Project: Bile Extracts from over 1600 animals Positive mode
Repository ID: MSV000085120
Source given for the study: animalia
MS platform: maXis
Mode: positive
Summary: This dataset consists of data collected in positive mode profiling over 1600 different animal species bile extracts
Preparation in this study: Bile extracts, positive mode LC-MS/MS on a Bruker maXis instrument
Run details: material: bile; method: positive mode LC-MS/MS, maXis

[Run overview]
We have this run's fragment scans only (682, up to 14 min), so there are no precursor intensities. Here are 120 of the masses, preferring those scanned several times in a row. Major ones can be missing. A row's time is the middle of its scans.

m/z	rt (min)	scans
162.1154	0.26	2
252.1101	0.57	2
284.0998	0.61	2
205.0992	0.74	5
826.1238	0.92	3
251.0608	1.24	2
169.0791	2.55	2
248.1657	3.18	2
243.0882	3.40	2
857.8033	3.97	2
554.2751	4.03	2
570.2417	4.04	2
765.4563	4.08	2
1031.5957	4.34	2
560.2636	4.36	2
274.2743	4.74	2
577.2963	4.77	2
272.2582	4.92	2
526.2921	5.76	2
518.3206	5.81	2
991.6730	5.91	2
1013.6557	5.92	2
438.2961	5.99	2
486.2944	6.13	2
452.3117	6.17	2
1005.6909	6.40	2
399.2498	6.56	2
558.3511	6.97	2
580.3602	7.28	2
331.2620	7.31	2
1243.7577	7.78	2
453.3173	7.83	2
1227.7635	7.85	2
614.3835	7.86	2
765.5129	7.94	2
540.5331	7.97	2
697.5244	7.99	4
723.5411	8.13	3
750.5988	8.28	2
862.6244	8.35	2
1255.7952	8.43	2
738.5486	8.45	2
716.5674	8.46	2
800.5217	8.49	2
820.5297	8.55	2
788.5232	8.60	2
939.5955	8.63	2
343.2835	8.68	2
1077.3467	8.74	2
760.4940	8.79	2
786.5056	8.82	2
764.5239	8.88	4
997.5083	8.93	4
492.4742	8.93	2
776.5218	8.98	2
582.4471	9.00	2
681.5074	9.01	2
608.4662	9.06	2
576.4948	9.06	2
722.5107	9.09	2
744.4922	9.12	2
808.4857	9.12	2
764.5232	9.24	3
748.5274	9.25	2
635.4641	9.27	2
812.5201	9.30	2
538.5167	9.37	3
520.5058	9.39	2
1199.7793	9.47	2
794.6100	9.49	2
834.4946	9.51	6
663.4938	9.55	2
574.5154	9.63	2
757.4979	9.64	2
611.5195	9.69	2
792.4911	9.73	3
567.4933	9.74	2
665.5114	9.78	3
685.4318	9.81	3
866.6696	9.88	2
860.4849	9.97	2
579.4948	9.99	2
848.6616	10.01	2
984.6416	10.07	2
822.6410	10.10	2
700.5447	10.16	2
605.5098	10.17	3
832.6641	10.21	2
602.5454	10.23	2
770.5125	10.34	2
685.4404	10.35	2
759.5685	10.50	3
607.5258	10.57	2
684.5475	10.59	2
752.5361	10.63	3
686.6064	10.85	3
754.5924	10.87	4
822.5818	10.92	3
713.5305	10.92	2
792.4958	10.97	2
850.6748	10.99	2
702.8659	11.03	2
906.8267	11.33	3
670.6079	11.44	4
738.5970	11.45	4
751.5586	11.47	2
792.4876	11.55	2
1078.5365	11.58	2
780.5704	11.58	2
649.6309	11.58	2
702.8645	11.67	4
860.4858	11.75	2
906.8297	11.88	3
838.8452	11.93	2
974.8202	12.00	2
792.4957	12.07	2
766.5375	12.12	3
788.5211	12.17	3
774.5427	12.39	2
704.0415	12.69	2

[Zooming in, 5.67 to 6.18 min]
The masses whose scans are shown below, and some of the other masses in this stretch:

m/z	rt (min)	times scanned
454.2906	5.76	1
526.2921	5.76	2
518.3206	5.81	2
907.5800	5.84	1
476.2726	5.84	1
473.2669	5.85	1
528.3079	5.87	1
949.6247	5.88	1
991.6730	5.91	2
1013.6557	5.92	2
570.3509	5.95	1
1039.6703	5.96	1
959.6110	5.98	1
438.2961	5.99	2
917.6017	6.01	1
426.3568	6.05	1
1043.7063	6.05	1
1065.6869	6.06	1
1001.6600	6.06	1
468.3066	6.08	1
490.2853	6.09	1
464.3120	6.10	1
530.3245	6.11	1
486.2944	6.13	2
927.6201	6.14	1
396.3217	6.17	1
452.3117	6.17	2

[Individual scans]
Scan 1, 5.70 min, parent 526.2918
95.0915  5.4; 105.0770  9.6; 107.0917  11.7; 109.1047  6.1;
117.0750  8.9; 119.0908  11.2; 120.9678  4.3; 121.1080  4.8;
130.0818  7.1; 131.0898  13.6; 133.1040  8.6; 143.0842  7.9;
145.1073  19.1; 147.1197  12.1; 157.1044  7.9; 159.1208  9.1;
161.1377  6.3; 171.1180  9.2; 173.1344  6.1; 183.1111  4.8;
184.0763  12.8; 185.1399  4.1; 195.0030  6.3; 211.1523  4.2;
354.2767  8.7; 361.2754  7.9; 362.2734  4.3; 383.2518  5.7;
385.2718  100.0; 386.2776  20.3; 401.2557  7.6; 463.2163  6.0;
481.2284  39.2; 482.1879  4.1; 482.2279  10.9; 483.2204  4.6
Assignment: Ion formula C27H45NO7P+; adduct and structure open.

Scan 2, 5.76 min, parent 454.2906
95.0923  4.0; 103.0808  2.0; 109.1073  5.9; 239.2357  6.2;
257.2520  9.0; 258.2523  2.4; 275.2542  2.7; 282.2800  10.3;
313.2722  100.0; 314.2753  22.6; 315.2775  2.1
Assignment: LPE 16:0, C21H44NO7P, [M+H]+; lysophosphatidylethanolamine by its class-specific fragments.
Fragment ions: 239.2357 C16H31O+ | 282.2800 C18H36NO+ (loss of C3H9O6P) | 313.2722 C19H37O3+ (loss of C2H8NO4P)

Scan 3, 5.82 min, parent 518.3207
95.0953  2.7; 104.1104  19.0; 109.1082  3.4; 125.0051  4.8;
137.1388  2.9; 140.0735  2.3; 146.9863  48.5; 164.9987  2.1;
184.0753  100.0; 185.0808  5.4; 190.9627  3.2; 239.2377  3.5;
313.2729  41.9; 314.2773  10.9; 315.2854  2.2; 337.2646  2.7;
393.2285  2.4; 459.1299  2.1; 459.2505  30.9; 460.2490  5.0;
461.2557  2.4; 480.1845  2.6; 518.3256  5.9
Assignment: Ion formula C24H50NNaO7P+; adduct and structure open. (p = 1.00). Likely class: Glycerophospholipids.
Fragment ions: 184.0753 C12H10NO+ | 313.2729 C19H37O3+ | 459.2505 C21H41NaO7P+ (loss of C3H9N) | 518.3256 C24H50NNaO7P+ (precursor)

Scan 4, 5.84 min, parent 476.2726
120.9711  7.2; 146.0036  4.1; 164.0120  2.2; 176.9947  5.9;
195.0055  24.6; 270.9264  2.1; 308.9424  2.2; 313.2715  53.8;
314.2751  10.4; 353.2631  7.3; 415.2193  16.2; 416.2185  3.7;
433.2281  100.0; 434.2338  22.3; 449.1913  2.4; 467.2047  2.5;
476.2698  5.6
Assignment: Comes out with scan 2, and together they fit one molecule, C21H44NO7P, as [M+H]+ there and [M+Na]+ here. The ion is then C21H44NNaO7P+.

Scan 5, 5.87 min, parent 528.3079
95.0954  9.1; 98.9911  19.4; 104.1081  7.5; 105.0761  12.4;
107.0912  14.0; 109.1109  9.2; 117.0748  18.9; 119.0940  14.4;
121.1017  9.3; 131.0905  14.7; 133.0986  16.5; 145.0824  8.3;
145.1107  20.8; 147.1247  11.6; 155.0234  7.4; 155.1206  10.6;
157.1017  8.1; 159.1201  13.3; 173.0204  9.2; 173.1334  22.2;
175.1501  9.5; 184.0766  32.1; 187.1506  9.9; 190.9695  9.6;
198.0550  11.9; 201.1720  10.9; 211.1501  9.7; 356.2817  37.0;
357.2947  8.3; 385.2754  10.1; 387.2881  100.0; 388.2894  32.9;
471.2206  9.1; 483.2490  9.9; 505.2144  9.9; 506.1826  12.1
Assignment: Ion formula C27H47NO7P+; adduct and structure open. (p = 0.92). Likely class: Glycerophospholipids.
Fragment ions: 104.1081 C5H14NO+ | 121.1017 C9H13+ | 157.1017 C12H13+ | 173.0204 C3H10O6P+ | 173.1334 C13H17+ | 184.0766 C12H10NO+ | 198.0550 C12H8NO2+ | 356.2817 C20H38NO4+ (loss of C7H9O3P) | 385.2754 C25H37O3+ | 387.2881 C25H39O3+ (loss of C2H8NO4P) | 483.2490 C25H40O7P+ (loss of C2H7N)

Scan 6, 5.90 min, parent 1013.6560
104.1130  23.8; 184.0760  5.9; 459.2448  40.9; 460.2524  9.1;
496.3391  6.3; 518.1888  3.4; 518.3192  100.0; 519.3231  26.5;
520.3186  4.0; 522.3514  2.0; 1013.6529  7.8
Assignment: Ion formula C48H100N2NaO14P2+; adduct and structure open. (p = 0.99). Likely class: Glycerophospholipids.
Fragment ions: 184.0760 C12H10NO+ | 1013.6529 C48H100N2NaO14P2+ (precursor)

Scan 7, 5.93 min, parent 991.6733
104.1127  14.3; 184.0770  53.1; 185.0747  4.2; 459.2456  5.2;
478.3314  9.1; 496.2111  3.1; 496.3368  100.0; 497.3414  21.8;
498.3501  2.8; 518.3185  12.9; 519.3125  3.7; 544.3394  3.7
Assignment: Ion formula C48H101N2O14P2+; adduct and structure open. (p = 0.98). Likely class: Glycerophospholipids.
Fragment ions: 184.0770 C12H10NO+

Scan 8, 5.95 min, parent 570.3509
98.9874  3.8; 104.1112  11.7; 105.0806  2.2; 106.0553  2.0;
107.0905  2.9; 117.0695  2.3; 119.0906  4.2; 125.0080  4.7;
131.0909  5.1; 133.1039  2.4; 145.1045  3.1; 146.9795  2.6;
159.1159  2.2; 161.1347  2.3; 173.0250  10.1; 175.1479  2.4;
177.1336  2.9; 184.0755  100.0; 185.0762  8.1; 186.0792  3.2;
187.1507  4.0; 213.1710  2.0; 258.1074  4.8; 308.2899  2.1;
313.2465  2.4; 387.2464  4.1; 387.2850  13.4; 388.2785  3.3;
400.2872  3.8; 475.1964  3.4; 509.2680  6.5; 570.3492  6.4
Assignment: Likely formula C30H52NO7P ([M+H]+, ion C30H53NO7P+). (p = 0.88). Likely class: Glycerophospholipids. A better scan would help confirm this.
Fragment ions: 184.0755 C12H10NO+ | 570.3492 C30H53NO7P+ (precursor)

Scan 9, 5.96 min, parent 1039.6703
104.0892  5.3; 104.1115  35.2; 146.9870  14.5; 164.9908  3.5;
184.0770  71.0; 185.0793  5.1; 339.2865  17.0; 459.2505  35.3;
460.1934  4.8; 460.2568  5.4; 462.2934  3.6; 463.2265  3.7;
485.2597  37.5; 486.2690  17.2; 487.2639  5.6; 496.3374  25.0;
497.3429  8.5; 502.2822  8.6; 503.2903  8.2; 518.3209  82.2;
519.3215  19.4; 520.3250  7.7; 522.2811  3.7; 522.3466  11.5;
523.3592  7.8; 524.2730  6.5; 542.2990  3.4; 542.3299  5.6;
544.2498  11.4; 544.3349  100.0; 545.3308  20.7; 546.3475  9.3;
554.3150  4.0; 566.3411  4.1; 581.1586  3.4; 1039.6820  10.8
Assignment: Tentative composition C52H101N2O14P2+. This ion alone may not settle the call.

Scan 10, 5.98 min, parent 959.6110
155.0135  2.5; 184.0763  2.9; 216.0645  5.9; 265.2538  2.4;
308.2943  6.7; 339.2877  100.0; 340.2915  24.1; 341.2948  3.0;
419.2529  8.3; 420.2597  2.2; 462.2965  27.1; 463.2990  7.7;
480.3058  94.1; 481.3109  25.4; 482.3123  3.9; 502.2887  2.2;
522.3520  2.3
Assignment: Ion formula C46H93N2O14P2+; adduct and structure open. (p = 0.97). Likely class: Glycerophospholipids.
Fragment ions: 308.2943 C20H38NO+ | 339.2877 C21H39O3+ | 462.2965 C23H45NO6P+

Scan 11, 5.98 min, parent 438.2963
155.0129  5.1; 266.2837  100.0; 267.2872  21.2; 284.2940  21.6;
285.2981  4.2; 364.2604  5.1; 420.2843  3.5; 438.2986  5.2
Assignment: LPE O-16:1, C21H44NO6P, [M+H]+ (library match). Compound class: ether lysophosphatidylethanolamine.
Fragment ions: 266.2837 C18H36N+ (loss of C3H9O6P) | 284.2940 C18H38NO+ (loss of C3H7O5P) | 364.2604 C18H39NO4P+ (loss of C3H6O2) | 438.2986 C21H45NO6P+ (precursor)

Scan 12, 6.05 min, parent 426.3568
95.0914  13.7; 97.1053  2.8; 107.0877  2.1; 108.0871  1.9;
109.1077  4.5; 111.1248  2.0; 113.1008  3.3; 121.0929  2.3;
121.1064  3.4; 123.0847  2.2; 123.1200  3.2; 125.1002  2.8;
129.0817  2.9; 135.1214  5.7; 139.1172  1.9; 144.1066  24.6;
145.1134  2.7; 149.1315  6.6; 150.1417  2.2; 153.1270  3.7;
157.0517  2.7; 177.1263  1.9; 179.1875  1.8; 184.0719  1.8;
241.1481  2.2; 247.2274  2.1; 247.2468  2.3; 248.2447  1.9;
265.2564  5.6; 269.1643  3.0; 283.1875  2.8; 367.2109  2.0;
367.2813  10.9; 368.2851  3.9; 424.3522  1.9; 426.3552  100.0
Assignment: Ion formula C25H48NO4+; adduct and structure open.

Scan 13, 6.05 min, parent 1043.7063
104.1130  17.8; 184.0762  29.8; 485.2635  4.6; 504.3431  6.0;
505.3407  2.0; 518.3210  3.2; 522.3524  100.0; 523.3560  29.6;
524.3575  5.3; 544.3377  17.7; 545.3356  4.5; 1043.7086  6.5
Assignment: Ion formula C52H105N2O14P2+; adduct and structure open. Some main peaks are unassigned, so the spectrum may be mixed.

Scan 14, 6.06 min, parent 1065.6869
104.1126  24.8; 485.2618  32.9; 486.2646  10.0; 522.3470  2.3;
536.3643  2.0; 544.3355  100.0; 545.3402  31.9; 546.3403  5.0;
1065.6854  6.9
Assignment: Ion formula C52H104N2NaO14P2+; adduct and structure open. Some main peaks are unassigned, so the spectrum may be mixed.

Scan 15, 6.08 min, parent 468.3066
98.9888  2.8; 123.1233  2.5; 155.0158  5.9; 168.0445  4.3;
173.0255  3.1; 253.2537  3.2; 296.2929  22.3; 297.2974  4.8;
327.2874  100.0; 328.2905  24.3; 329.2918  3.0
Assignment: lysophosphatidylethanolamine; LPE 17:0; C22H46NO7P; [M+H]+.
Fragment ions: 296.2929 C19H38NO+ (loss of C3H9O6P) | 327.2874 C20H39O3+ (loss of C2H8NO4P)

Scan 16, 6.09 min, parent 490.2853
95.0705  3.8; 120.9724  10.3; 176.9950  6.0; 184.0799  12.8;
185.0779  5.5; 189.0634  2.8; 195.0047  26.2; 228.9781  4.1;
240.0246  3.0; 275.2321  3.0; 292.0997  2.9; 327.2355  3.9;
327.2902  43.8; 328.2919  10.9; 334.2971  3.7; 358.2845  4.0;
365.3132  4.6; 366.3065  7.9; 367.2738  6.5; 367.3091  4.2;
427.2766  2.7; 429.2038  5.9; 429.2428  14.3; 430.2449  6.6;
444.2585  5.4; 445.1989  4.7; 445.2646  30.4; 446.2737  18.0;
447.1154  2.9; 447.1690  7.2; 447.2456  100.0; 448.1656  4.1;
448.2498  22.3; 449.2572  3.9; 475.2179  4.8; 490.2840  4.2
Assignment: Elutes with scan 15, and the two masses fit one molecule, C22H46NO7P, as [M+H]+ there and [M+Na]+ here. Likely the lipid LPE 17:0 (C22H46NO7P, [M+Na]+).

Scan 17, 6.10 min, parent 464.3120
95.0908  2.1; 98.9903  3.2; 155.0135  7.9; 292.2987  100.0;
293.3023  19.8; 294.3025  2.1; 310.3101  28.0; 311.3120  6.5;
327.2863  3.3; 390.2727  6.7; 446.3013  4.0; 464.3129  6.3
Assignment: Ion formula C23H47NO6P+; adduct and structure open. (p = 1.00). Likely class: Glycerophospholipids.
Fragment ions: 292.2987 C20H38N+ (loss of C3H9O6P) | 310.3101 C20H40NO+ (loss of C3H7O5P) | 464.3129 C23H47NO6P+ (precursor)

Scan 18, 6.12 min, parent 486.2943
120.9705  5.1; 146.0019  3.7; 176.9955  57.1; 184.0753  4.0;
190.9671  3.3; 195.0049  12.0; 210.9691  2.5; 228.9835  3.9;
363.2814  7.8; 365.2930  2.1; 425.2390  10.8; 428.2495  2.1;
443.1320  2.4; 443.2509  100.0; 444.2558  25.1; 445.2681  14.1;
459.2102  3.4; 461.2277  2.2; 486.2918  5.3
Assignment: Likely the lipid LPE O-18:2 (C23H46NO6P, [M+Na]+). (p = 0.87).
Fragment ions: 184.0753 C12H10NO+ | 443.2509 C21H41NaO6P+ (loss of C2H5N) | 445.2681 C21H43NaO6P+ (loss of C2H3N) | 486.2918 C23H46NNaO6P+ (precursor)

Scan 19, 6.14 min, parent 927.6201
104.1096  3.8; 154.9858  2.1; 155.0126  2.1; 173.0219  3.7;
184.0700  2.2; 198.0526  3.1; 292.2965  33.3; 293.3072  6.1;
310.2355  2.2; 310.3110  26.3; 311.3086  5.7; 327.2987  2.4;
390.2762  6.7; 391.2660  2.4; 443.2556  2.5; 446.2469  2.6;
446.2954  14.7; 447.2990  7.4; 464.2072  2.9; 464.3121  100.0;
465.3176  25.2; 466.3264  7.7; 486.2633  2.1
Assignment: Appears at about the same time as scan 18, and together they fit one molecule, C23H46NO6P, as [M+Na]+ there and [2M+H]+ here. So this ion is probably C46H93N2O12P2+.
Fragment ions: 310.3110 C20H40NO+ | 390.2762 C20H41NO4P+ | 464.3121 C23H47NO6P+

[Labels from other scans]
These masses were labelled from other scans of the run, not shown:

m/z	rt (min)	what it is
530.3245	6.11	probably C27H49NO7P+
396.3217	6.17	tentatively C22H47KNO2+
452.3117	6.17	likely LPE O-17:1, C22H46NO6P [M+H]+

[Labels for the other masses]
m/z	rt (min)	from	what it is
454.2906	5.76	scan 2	LPE 16:0, C21H44NO7P [M+H]+
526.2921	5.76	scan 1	probably C27H45NO7P+
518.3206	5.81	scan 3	C24H50NNaO7P+
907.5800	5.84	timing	probably [2M+H]+ of the molecule that gives 454.2906 (LPE 16:0)
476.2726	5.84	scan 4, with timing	probably [M+Na]+ of the molecule that gives 454.2906 (LPE 16:0)
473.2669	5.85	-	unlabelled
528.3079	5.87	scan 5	C27H47NO7P+
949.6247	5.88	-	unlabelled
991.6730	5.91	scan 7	C48H101N2O14P2+
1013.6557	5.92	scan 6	C48H100N2NaO14P2+
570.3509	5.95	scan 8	probably C30H52NO7P [M+H]+
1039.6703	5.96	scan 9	tentatively C52H101N2O14P2+
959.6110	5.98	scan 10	C46H93N2O14P2+
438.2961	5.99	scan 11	putatively LPE O-16:1, C21H44NO6P [M+H]+
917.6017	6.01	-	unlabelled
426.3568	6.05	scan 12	probably C25H48NO4+
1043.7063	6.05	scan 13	probably C52H105N2O14P2+ (the spectrum may be mixed)
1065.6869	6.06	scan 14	probably C52H104N2NaO14P2+ (the spectrum may be mixed)
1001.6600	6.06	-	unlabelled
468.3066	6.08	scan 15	LPE 17:0, C22H46NO7P [M+H]+
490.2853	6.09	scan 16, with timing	probably [M+Na]+ of the molecule that gives 468.3066 (LPE 17:0)
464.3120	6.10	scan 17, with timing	probably [M+H]+ of the molecule that gives 486.2944 (likely LPE O-18:2)
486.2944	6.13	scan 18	likely LPE O-18:2, C23H46NO6P [M+Na]+
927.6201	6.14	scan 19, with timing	probably [2M+H]+ of the molecule that gives 486.2944 (likely LPE O-18:2)

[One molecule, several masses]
- At 5.76 min, 3 masses probably come from one molecule, LPE 16:0 (C21H44NO7P): 454.2906 [M+H]+, 476.2726 [M+Na]+ and 907.5800 [2M+H]+.
- At 6.08 min, 2 masses probably come from one molecule, LPE 17:0 (C22H46NO7P): 468.3066 [M+H]+ and 490.2853 [M+Na]+.
- At 6.13 min, 3 masses probably come from one molecule, likely LPE O-18:2 (C23H46NO6P): 486.2944 [M+Na]+, 464.3120 [M+H]+ and 927.6201 [2M+H]+.